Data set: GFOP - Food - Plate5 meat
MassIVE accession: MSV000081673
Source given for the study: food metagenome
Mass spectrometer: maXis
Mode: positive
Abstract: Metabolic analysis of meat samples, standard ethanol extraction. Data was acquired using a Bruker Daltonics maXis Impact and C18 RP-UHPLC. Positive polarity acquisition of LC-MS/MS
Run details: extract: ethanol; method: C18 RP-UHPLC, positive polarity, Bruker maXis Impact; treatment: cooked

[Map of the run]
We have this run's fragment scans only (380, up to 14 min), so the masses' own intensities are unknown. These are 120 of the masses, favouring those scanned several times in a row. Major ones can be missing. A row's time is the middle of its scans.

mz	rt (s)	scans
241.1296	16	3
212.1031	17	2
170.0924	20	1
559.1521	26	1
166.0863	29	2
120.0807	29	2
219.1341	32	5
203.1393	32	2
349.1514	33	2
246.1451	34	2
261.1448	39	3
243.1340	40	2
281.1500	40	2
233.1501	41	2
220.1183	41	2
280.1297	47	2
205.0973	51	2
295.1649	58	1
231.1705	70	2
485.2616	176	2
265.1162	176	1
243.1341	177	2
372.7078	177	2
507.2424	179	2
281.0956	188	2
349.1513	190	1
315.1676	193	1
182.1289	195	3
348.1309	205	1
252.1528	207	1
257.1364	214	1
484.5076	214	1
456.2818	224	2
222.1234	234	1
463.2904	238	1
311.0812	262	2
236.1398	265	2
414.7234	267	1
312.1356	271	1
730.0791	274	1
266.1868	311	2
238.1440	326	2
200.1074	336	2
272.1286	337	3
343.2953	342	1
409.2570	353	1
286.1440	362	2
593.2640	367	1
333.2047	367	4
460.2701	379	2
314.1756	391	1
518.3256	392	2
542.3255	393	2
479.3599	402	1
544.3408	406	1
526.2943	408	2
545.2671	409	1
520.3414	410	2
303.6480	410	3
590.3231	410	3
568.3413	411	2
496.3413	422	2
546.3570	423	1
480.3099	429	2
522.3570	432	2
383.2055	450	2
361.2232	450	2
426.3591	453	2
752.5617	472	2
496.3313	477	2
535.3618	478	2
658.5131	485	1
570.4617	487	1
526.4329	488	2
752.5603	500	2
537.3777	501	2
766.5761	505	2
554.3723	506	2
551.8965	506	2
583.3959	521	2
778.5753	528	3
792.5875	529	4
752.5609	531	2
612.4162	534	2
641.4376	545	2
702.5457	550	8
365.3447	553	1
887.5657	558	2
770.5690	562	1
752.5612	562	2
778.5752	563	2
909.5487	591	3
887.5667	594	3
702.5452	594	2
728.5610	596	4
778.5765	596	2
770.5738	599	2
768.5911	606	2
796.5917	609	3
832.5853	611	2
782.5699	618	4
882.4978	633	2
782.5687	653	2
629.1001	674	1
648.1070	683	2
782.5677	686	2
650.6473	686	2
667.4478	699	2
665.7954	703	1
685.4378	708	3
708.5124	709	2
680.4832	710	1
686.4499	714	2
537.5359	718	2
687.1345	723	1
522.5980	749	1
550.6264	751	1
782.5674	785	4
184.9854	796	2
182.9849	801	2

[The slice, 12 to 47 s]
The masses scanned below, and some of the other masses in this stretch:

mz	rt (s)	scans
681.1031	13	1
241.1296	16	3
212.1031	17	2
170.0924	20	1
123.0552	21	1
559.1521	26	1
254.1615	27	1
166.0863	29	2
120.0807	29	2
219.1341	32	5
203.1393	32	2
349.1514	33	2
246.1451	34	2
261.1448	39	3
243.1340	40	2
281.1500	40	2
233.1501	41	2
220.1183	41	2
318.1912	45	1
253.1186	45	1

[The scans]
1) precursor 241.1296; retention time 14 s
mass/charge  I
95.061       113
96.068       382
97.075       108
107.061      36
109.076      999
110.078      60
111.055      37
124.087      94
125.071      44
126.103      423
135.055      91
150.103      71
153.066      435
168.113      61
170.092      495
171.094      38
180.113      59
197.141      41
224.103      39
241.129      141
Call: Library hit: Anserine; C10H16N4O3; [M+H]+; Cn1cncc1CC(N=C(O)CCN)C(=O)O. Compound class: Organic acids and derivatives > Peptidomimetics.
Assigned peaks:
- m/z 95.061 C5H7N2+ from *Cc1cncn1C
- m/z 97.075 C5H9N2+ from *Cc1cncn1C
- m/z 107.061 C6H7N2+
- m/z 109.076 C6H9N2+
- m/z 111.055 C5H7N2O+
- m/z 124.087 C6H10N3+
- m/z 125.071 C6H9N2O+
- m/z 126.103 C6H12N3+
- m/z 135.055 C7H7N2O+
- m/z 150.103 C8H12N3+ (C2H5NO3 lost)
- m/z 153.066 C7H9N2O2+ from *C(Cc1cncn1C)C(=O)O
- m/z 168.113 C8H14N3O+ (C2H3NO2 lost)
- m/z 170.092 C7H12N3O2+ (C3H5NO lost)
- m/z 180.113 C9H14N3O+ (CH3NO2 lost)
- m/z 224.103 C10H14N3O3+ (NH3 lost)
- m/z 241.129 C10H17N4O3+ precursor

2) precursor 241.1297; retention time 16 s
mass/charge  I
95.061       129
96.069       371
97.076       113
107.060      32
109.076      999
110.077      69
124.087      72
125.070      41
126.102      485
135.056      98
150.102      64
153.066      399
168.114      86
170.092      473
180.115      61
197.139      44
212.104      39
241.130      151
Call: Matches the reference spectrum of Anserine. Formula C10H16N4O3, ion [M+H]+, structure c1ncn(C)c1CC(N=C(O)CCN)C(=O)O. Regioisomers cannot be ruled out by MS2. (Organic acids and derivatives > Peptidomimetics).
Assigned peaks:
- m/z 95.061 C5H7N2+ from *Cc1cncn1C
- m/z 97.076 C5H9N2+ from *Cc1cncn1C
- m/z 107.060 C6H7N2+
- m/z 109.076 C6H9N2+
- m/z 124.087 C6H10N3+
- m/z 125.070 C6H9N2O+
- m/z 126.102 C6H12N3+
- m/z 135.056 C7H7N2O+
- m/z 150.102 C8H12N3+ (C2H5NO3 lost)
- m/z 153.066 C7H9N2O2+ from *C(Cc1cncn1C)C(=O)O
- m/z 168.114 C8H14N3O+ (C2H3NO2 lost)
- m/z 170.092 C7H12N3O2+ (C3H5NO lost)
- m/z 197.139 C9H17N4O+ (CO2 lost)
- m/z 241.130 C10H17N4O3+ precursor

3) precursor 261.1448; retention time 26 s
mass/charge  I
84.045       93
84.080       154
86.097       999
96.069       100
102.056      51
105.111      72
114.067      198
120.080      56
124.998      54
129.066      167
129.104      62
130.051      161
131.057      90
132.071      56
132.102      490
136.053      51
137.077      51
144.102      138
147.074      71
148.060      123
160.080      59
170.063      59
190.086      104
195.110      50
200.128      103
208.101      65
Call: Likely formula C11H20N2O5 ([M+H]+, ion C11H21N2O5+). Class: Carboxylic acids and derivatives.
Assigned peaks:
- m/z 84.045 C4H6NO+
- m/z 84.080 C5H10N+
- m/z 86.097 C5H12N+
- m/z 102.056 C4H8NO2+
- m/z 120.080 C8H10N+
- m/z 124.998 C4HN2O3+
- m/z 129.066 C5H9N2O2+
- m/z 132.102 C6H14NO2+
- m/z 144.102 C7H14NO2+
- m/z 148.060 C5H10NO4+
- m/z 190.086 C11H12NO2+
- m/z 200.128 C10H18NO3+ (CH3NO2 lost)
Ranked candidates for C11H20N2O5 [M+H]+:
- Leu-Glu, CC(C)CC(N)C(=O)NC(CCC(=O)O)C(=O)O 7%
- Isoleucylglutamate, CCC(C)C(N)C(=O)NC(CCC(=O)O)C(=O)O 4%
- none of these 89%

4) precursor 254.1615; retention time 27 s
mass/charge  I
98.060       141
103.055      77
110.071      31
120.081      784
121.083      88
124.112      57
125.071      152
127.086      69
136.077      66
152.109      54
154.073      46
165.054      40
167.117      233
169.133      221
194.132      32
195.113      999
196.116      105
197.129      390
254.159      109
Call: Tentatively Verpacamide A, NC(N)=NCCCC1NC(=O)C2CCCN2C1=O or a related isomer (C11H19N5O2, [M+H]+). Class: Carboxylic acids and derivatives. A better scan would help confirm this.
Assigned peaks:
- m/z 98.060 C5H8NO+
- m/z 103.055 C8H7+
- m/z 120.081 C8H10N+
- m/z 124.112 C8H14N+
- m/z 125.071 C6H9N2O+
- m/z 127.086 C6H11N2O+
- m/z 136.077 C8H10NO+
- m/z 154.073 C5H8N5O+
- m/z 167.117 C9H15N2O+ (C2H5N3O lost)
- m/z 169.133 C9H17N2O+ (C2H3N3O lost)
- m/z 195.113 C10H15N2O2+ (CH5N3 lost)
- m/z 197.129 C10H17N2O2+ (CH3N3 lost)

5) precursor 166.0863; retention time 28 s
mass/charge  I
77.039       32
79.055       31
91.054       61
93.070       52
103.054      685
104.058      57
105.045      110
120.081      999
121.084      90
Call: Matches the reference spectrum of Phenylalanine. Formula C9H11NO2, ion [M+H]+, structure NC(Cc1ccccc1)C(=O)O. Compound class: Organic acids and derivatives > Carboxylic acids and derivatives.
Assigned peaks:
- m/z 79.055 C6H7+ from *c1ccccc1
- m/z 91.054 C7H7+ benzyl/tropylium
- m/z 93.070 C7H9+ from *Cc1ccccc1
- m/z 103.054 C8H7+ (CH5NO2 lost)
- m/z 120.081 C8H10N+ phenylalanine immonium

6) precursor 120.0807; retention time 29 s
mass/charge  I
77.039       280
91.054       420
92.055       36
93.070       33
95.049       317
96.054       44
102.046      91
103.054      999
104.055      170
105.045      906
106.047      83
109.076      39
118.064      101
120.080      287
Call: Ion formula C8H10N+; adduct and structure open. Possibly formed in the source.
Assigned peaks:
- m/z 77.039 C6H5+ (C2H5N lost)
- m/z 91.054 C7H7+ (CH3N lost)
- m/z 103.054 C8H7+ (NH3 lost)
- m/z 120.080 C8H10N+ precursor

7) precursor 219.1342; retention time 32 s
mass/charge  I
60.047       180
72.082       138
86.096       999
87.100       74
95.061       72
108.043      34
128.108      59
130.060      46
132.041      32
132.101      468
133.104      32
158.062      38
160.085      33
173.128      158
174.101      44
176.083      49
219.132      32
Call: Likely formula C9H18N2O4 ([M+H]+, ion C9H19N2O4+). Class: Carboxylic acids and derivatives.
Assigned peaks:
- m/z 72.082 C4H10N+
- m/z 86.096 C5H12N+
- m/z 95.061 C5H7N2+
- m/z 128.108 C7H14NO+ (C2H5NO3 lost)
- m/z 132.101 C6H14NO2+ (C3H5NO2 lost)
- m/z 173.128 C8H17N2O2+ (CH2O2 lost)
- m/z 219.132 C9H19N2O4+ precursor

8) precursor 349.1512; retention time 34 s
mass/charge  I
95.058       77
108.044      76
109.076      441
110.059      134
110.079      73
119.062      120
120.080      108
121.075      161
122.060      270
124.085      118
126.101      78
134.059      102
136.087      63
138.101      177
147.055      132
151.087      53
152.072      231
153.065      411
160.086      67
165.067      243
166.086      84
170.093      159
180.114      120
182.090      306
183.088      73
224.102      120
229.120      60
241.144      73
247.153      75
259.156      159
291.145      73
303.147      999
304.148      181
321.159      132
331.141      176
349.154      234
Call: Likely formula C16H20N4O5 ([M+H]+, ion C16H21N4O5+).
Assigned peaks:
- m/z 108.044 C6H6NO+
- m/z 109.076 C6H9N2+
- m/z 110.059 C4H6N4+•
- m/z 120.080 C8H10N+
- m/z 122.060 C7H8NO+
- m/z 134.059 C6H6N4+•
- m/z 136.087 C7H10N3+
- m/z 147.055 C8H7N2O+
- m/z 151.087 C8H11N2O+
- m/z 152.072 C8H10NO2+
- m/z 153.065 C7H9N2O2+
- m/z 160.086 C9H10N3+
- m/z 165.067 C8H9N2O2+
- m/z 166.086 C9H12NO2+
- m/z 170.093 C7H12N3O2+
- m/z 180.114 C9H14N3O+
- m/z 183.088 C7H11N4O2+
- m/z 224.102 C10H14N3O3+
- m/z 259.156 C14H19N4O+ (C2H2O4 lost)
- m/z 291.145 C14H19N4O3+ (C2H2O2 lost)
- m/z 331.141 C16H19N4O4+ (H2O lost)
- m/z 349.154 C16H21N4O5+ precursor

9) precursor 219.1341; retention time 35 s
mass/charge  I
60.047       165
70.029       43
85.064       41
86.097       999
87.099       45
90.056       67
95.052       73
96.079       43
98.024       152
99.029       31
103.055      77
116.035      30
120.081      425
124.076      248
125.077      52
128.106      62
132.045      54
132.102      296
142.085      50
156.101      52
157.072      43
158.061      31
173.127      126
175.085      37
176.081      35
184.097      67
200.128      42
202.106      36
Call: Likely formula C9H18N2O4 ([M+H]+, ion C9H19N2O4+). Class: Carboxylic acids and derivatives.
Assigned peaks:
- m/z 70.029 C3H4NO+
- m/z 86.097 C5H12N+
- m/z 98.024 C4H4NO2+
- m/z 103.055 C8H7+
- m/z 120.081 C8H10N+
- m/z 124.076 C7H10NO+
- m/z 132.102 C6H14NO2+ (C3H5NO2 lost)
- m/z 184.097 C9H14NO3+ (H2O + NH3 lost)

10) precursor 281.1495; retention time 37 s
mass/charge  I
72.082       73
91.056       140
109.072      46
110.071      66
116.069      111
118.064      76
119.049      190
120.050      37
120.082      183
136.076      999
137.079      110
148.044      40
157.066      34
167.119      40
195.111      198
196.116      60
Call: Tentative composition C14H21N2O4+. A better scan would help confirm this.
Assigned peaks:
- m/z 119.049 C8H7O+
- m/z 120.082 C8H10N+
- m/z 136.076 C8H10NO+

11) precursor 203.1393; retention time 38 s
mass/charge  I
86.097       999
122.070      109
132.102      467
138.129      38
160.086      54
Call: Likely formula C9H18N2O3 ([M+H]+, ion C9H19N2O3+). Class: Carboxylic acids and derivatives.
Assigned peaks:
- m/z 86.097 C5H12N+
- m/z 132.102 C6H14NO2+ (C3H5NO lost)
Ranked candidates for C9H18N2O3 [M+H]+:
- Ala-Ile, CCC(C)C(NC(=O)C(C)N)C(=O)O 35%
- Ala-Leu, CC(C)CC(NC(=O)C(C)N)C(=O)O 14%
- 2-(3-aminopropanoylamino)-3-methylpentanoic acid, CCC(C)C(NC(=O)CCN)C(=O)O 3%
- none of these 48%

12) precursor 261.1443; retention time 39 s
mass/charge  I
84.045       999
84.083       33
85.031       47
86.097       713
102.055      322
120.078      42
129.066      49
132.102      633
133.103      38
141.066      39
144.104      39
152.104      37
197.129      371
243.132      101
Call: Likely formula C11H20N2O5 ([M+H]+, ion C11H21N2O5+). Class: Carboxylic acids and derivatives.
Assigned peaks:
- m/z 84.045 C4H6NO+
- m/z 86.097 C5H12N+
- m/z 102.055 C4H8NO2+
- m/z 129.066 C5H9N2O2+
- m/z 132.102 C6H14NO2+
- m/z 197.129 C10H17N2O2+ (CH2O2 + H2O lost)
Ranked candidates for C11H20N2O5 [M+H]+:
- Glu-Leu, CC(C)CC(NC(=O)C(N)CCC(=O)O)C(=O)O 50%
- glutamylisoleucine, CCC(C)C(NC(=O)C(N)CCC(=O)O)C(=O)O 4%
- none of these 46%

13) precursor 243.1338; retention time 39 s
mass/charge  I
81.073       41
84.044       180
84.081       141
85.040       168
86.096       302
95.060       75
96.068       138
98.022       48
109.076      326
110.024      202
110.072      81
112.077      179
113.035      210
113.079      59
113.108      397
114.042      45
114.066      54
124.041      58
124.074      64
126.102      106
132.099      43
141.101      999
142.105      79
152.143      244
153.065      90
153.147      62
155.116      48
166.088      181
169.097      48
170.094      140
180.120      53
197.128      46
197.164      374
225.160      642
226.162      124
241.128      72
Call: Tentative composition C11H19N2O4+.

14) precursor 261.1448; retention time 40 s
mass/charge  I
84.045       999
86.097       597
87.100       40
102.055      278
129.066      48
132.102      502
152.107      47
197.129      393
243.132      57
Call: Likely formula C11H20N2O5 ([M+H]+, ion C11H21N2O5+). Class: Carboxylic acids and derivatives.
Assigned peaks:
- m/z 84.045 C4H6NO+
- m/z 86.097 C5H12N+
- m/z 102.055 C4H8NO2+
- m/z 129.066 C5H9N2O2+
- m/z 132.102 C6H14NO2+
- m/z 152.107 C9H14NO+
- m/z 197.129 C10H17N2O2+ (CH2O2 + H2O lost)
Ranked candidates for C11H20N2O5 [M+H]+:
- Glu-Leu, CC(C)CC(NC(=O)C(N)CCC(=O)O)C(=O)O 50%
- glutamylisoleucine, CCC(C)C(NC(=O)C(N)CCC(=O)O)C(=O)O 4%
- none of these 46%

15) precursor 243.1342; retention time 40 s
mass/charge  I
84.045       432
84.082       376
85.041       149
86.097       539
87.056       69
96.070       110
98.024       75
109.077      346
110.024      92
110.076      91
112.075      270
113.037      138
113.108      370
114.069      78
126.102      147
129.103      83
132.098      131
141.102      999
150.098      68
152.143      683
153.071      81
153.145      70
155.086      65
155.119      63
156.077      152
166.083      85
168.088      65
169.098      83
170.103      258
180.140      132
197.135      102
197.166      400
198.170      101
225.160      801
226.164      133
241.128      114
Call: Ion formula C11H19N2O4+; adduct and structure open. This ion alone may not settle the call.
Assigned peaks:
- m/z 84.045 C4H6NO+
- m/z 86.097 C5H12N+
- m/z 98.024 C4H4NO2+
- m/z 110.024 C5H4NO2+
- m/z 112.075 C6H10NO+
- m/z 113.108 C6H13N2+
- m/z 129.103 C6H13N2O+
- m/z 141.102 C7H13N2O+
- m/z 152.143 C10H18N+ (CHNO4 lost)
- m/z 169.098 C8H13N2O2+ (C3H6O2 lost)

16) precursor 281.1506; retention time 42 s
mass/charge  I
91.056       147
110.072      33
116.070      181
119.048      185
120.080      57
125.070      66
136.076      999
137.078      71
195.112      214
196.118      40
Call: [M+H]+ of C14H20N2O4: Tyrosyl-Valine, CC(C)C(NC(=O)C(N)Cc1ccc(O)cc1)C(=O)O, or an isomer much like it. Class: Carboxylic acids and derivatives.
Assigned peaks:
- m/z 116.070 C5H10NO2+
- m/z 119.048 C8H7O+
- m/z 120.080 C8H10N+
- m/z 136.076 C8H10NO+
- m/z 195.112 C10H15N2O2+ (C4H6O2 lost)

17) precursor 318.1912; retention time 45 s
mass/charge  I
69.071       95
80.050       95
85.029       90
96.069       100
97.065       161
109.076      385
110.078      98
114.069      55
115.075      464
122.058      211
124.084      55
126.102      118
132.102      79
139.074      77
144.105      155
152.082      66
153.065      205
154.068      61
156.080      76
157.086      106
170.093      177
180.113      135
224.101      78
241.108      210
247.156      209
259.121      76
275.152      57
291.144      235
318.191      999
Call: Low-mass fragments fit 170.093 C7H12N3O2+, 157.086 C8H13O3+, 152.082 C7H10N3O+, 132.102 C6H14NO2+, 126.102 C6H12N3+, 115.075 C6H11O2+, 109.076 C6H9N2+, 97.065 C6H9O+, 85.029 C4H5O2+.

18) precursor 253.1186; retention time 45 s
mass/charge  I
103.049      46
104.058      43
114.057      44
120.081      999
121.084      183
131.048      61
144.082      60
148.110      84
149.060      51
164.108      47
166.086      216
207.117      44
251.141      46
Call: Tentatively Ser-phe, NC(CO)C(=O)NC(Cc1ccccc1)C(=O)O or a related isomer (C12H16N2O4, [M+H]+). Class: Carboxylic acids and derivatives.
Assigned peaks:
- m/z 120.081 C8H10N+
- m/z 144.082 C10H10N+
- m/z 149.060 C9H9O2+
- m/z 164.108 C10H14NO+ (C2H3NO3 lost)
- m/z 166.086 C9H12NO2+ (C3H5NO2 lost)

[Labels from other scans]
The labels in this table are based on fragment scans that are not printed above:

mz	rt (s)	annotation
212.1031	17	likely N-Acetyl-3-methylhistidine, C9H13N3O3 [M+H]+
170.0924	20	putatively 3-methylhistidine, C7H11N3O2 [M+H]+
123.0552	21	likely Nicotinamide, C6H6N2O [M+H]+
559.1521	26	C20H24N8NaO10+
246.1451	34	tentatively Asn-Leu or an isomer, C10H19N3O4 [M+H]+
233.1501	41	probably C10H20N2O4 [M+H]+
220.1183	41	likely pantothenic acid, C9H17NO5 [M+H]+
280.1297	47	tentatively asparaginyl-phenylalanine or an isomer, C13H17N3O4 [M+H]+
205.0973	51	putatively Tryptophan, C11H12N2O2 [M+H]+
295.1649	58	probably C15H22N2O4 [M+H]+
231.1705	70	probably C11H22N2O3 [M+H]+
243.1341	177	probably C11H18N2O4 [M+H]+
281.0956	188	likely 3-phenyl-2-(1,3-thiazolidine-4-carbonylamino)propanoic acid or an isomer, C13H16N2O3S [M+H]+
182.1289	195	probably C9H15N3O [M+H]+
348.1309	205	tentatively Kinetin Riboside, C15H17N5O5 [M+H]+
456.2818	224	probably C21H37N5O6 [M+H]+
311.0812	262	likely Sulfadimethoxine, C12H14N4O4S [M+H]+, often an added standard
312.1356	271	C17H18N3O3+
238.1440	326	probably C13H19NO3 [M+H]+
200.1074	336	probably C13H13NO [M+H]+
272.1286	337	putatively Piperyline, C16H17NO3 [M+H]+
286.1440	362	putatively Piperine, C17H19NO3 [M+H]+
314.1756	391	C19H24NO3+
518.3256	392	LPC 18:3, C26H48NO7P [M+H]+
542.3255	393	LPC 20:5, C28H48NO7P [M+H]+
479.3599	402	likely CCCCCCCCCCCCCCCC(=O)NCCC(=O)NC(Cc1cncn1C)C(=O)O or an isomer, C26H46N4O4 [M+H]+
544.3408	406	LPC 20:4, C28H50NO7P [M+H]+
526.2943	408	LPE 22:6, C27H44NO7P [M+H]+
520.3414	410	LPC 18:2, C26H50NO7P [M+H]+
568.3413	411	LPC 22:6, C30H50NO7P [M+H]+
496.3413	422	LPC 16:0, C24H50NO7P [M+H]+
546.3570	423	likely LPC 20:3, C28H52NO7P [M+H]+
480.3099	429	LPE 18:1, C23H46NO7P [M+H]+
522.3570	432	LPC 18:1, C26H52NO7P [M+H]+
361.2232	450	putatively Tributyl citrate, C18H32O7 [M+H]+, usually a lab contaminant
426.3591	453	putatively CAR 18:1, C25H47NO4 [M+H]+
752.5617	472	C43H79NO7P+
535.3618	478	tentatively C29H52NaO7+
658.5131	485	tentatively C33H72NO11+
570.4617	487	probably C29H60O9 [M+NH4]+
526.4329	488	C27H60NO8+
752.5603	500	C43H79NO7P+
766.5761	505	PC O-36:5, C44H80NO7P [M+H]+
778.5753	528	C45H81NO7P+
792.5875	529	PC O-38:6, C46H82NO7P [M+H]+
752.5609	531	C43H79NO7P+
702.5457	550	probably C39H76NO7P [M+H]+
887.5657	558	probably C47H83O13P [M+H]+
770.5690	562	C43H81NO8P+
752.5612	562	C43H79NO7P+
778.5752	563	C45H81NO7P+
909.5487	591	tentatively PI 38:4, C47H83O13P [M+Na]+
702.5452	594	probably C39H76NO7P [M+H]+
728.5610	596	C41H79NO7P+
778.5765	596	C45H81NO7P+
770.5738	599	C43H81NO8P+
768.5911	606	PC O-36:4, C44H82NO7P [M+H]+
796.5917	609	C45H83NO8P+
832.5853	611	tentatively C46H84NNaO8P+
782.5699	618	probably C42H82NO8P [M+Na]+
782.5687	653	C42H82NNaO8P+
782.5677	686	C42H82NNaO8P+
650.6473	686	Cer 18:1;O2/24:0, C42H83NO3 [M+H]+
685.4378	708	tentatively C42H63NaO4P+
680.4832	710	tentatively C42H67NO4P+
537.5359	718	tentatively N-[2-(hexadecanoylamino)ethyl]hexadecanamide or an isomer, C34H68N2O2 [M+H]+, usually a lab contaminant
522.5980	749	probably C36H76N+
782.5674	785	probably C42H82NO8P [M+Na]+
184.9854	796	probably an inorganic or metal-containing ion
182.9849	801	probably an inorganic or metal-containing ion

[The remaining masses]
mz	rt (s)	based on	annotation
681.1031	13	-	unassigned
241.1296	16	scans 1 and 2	putatively Anserine, C10H16N4O3 [M+H]+
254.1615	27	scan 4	tentatively Verpacamide A or an isomer, C11H19N5O2 [M+H]+
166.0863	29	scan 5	putatively Phenylalanine, C9H11NO2 [M+H]+
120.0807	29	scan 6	C8H10N+
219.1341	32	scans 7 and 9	probably C9H18N2O4 [M+H]+
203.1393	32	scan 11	probably C9H18N2O3 [M+H]+
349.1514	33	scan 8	probably C16H20N4O5 [M+H]+
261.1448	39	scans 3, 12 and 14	probably C11H20N2O5 [M+H]+
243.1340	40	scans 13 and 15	tentatively C11H19N2O4+
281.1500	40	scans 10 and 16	Tyrosyl-Valine or an isomer, C14H20N2O4 [M+H]+
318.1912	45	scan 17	unassigned
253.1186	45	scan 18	tentatively Ser-phe or an isomer, C12H16N2O4 [M+H]+
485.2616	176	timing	probably [2M+H]+ of the molecule that gives 243.1341 (C11H18N2O4)
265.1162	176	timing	probably [M+Na]+ of the molecule that gives 243.1341 (C11H18N2O4)
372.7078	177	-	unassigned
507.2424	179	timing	probably [2M+Na]+ of the molecule that gives 243.1341 (C11H18N2O4)
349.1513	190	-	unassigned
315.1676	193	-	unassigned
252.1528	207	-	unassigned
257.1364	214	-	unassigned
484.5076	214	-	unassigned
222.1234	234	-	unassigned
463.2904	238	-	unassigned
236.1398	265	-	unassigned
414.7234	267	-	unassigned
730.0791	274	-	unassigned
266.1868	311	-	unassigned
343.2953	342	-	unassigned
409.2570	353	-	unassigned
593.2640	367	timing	probably [2M+Na]+ of the molecule that gives 286.1440 (putatively Piperine)
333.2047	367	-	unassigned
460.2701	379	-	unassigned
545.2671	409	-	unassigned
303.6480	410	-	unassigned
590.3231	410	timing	probably [M+Na]+ of the molecule that gives 568.3413 (LPC 22:6)
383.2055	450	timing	probably [M+Na]+ of the molecule that gives 361.2232 (putatively Tributyl citrate), usually a lab contaminant
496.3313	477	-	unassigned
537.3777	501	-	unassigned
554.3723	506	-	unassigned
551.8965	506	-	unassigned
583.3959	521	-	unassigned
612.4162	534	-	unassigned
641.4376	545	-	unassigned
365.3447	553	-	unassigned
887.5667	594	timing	probably [M+H]+ of the molecule that gives 909.5487 (tentatively PI 38:4)
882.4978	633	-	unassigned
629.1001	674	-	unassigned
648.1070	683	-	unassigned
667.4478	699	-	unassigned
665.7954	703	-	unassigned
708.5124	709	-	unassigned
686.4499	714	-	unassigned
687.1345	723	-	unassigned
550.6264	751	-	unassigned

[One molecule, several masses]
- At 177 s, 4 masses probably come from one molecule, C11H18N2O4: 243.1341 [M+H]+, 265.1162 [M+Na]+, 485.2616 [2M+H]+ and 507.2424 [2M+Na]+.
- At 362 s, 2 masses probably come from one molecule, putatively Piperine (C17H19NO3): 286.1440 [M+H]+ and 593.2640 [2M+Na]+.
- At 411 s, 2 masses probably come from one molecule, LPC 22:6 (C30H50NO7P): 568.3413 [M+H]+ and 590.3231 [M+Na]+.
- At 450 s, 2 masses probably come from one molecule, putatively Tributyl citrate (C18H32O7), usually a lab contaminant: 361.2232 [M+H]+ and 383.2055 [M+Na]+.
- At 591 s, 2 masses probably come from one molecule, tentatively PI 38:4 (C47H83O13P): 909.5487 [M+Na]+ and 887.5667 [M+H]+.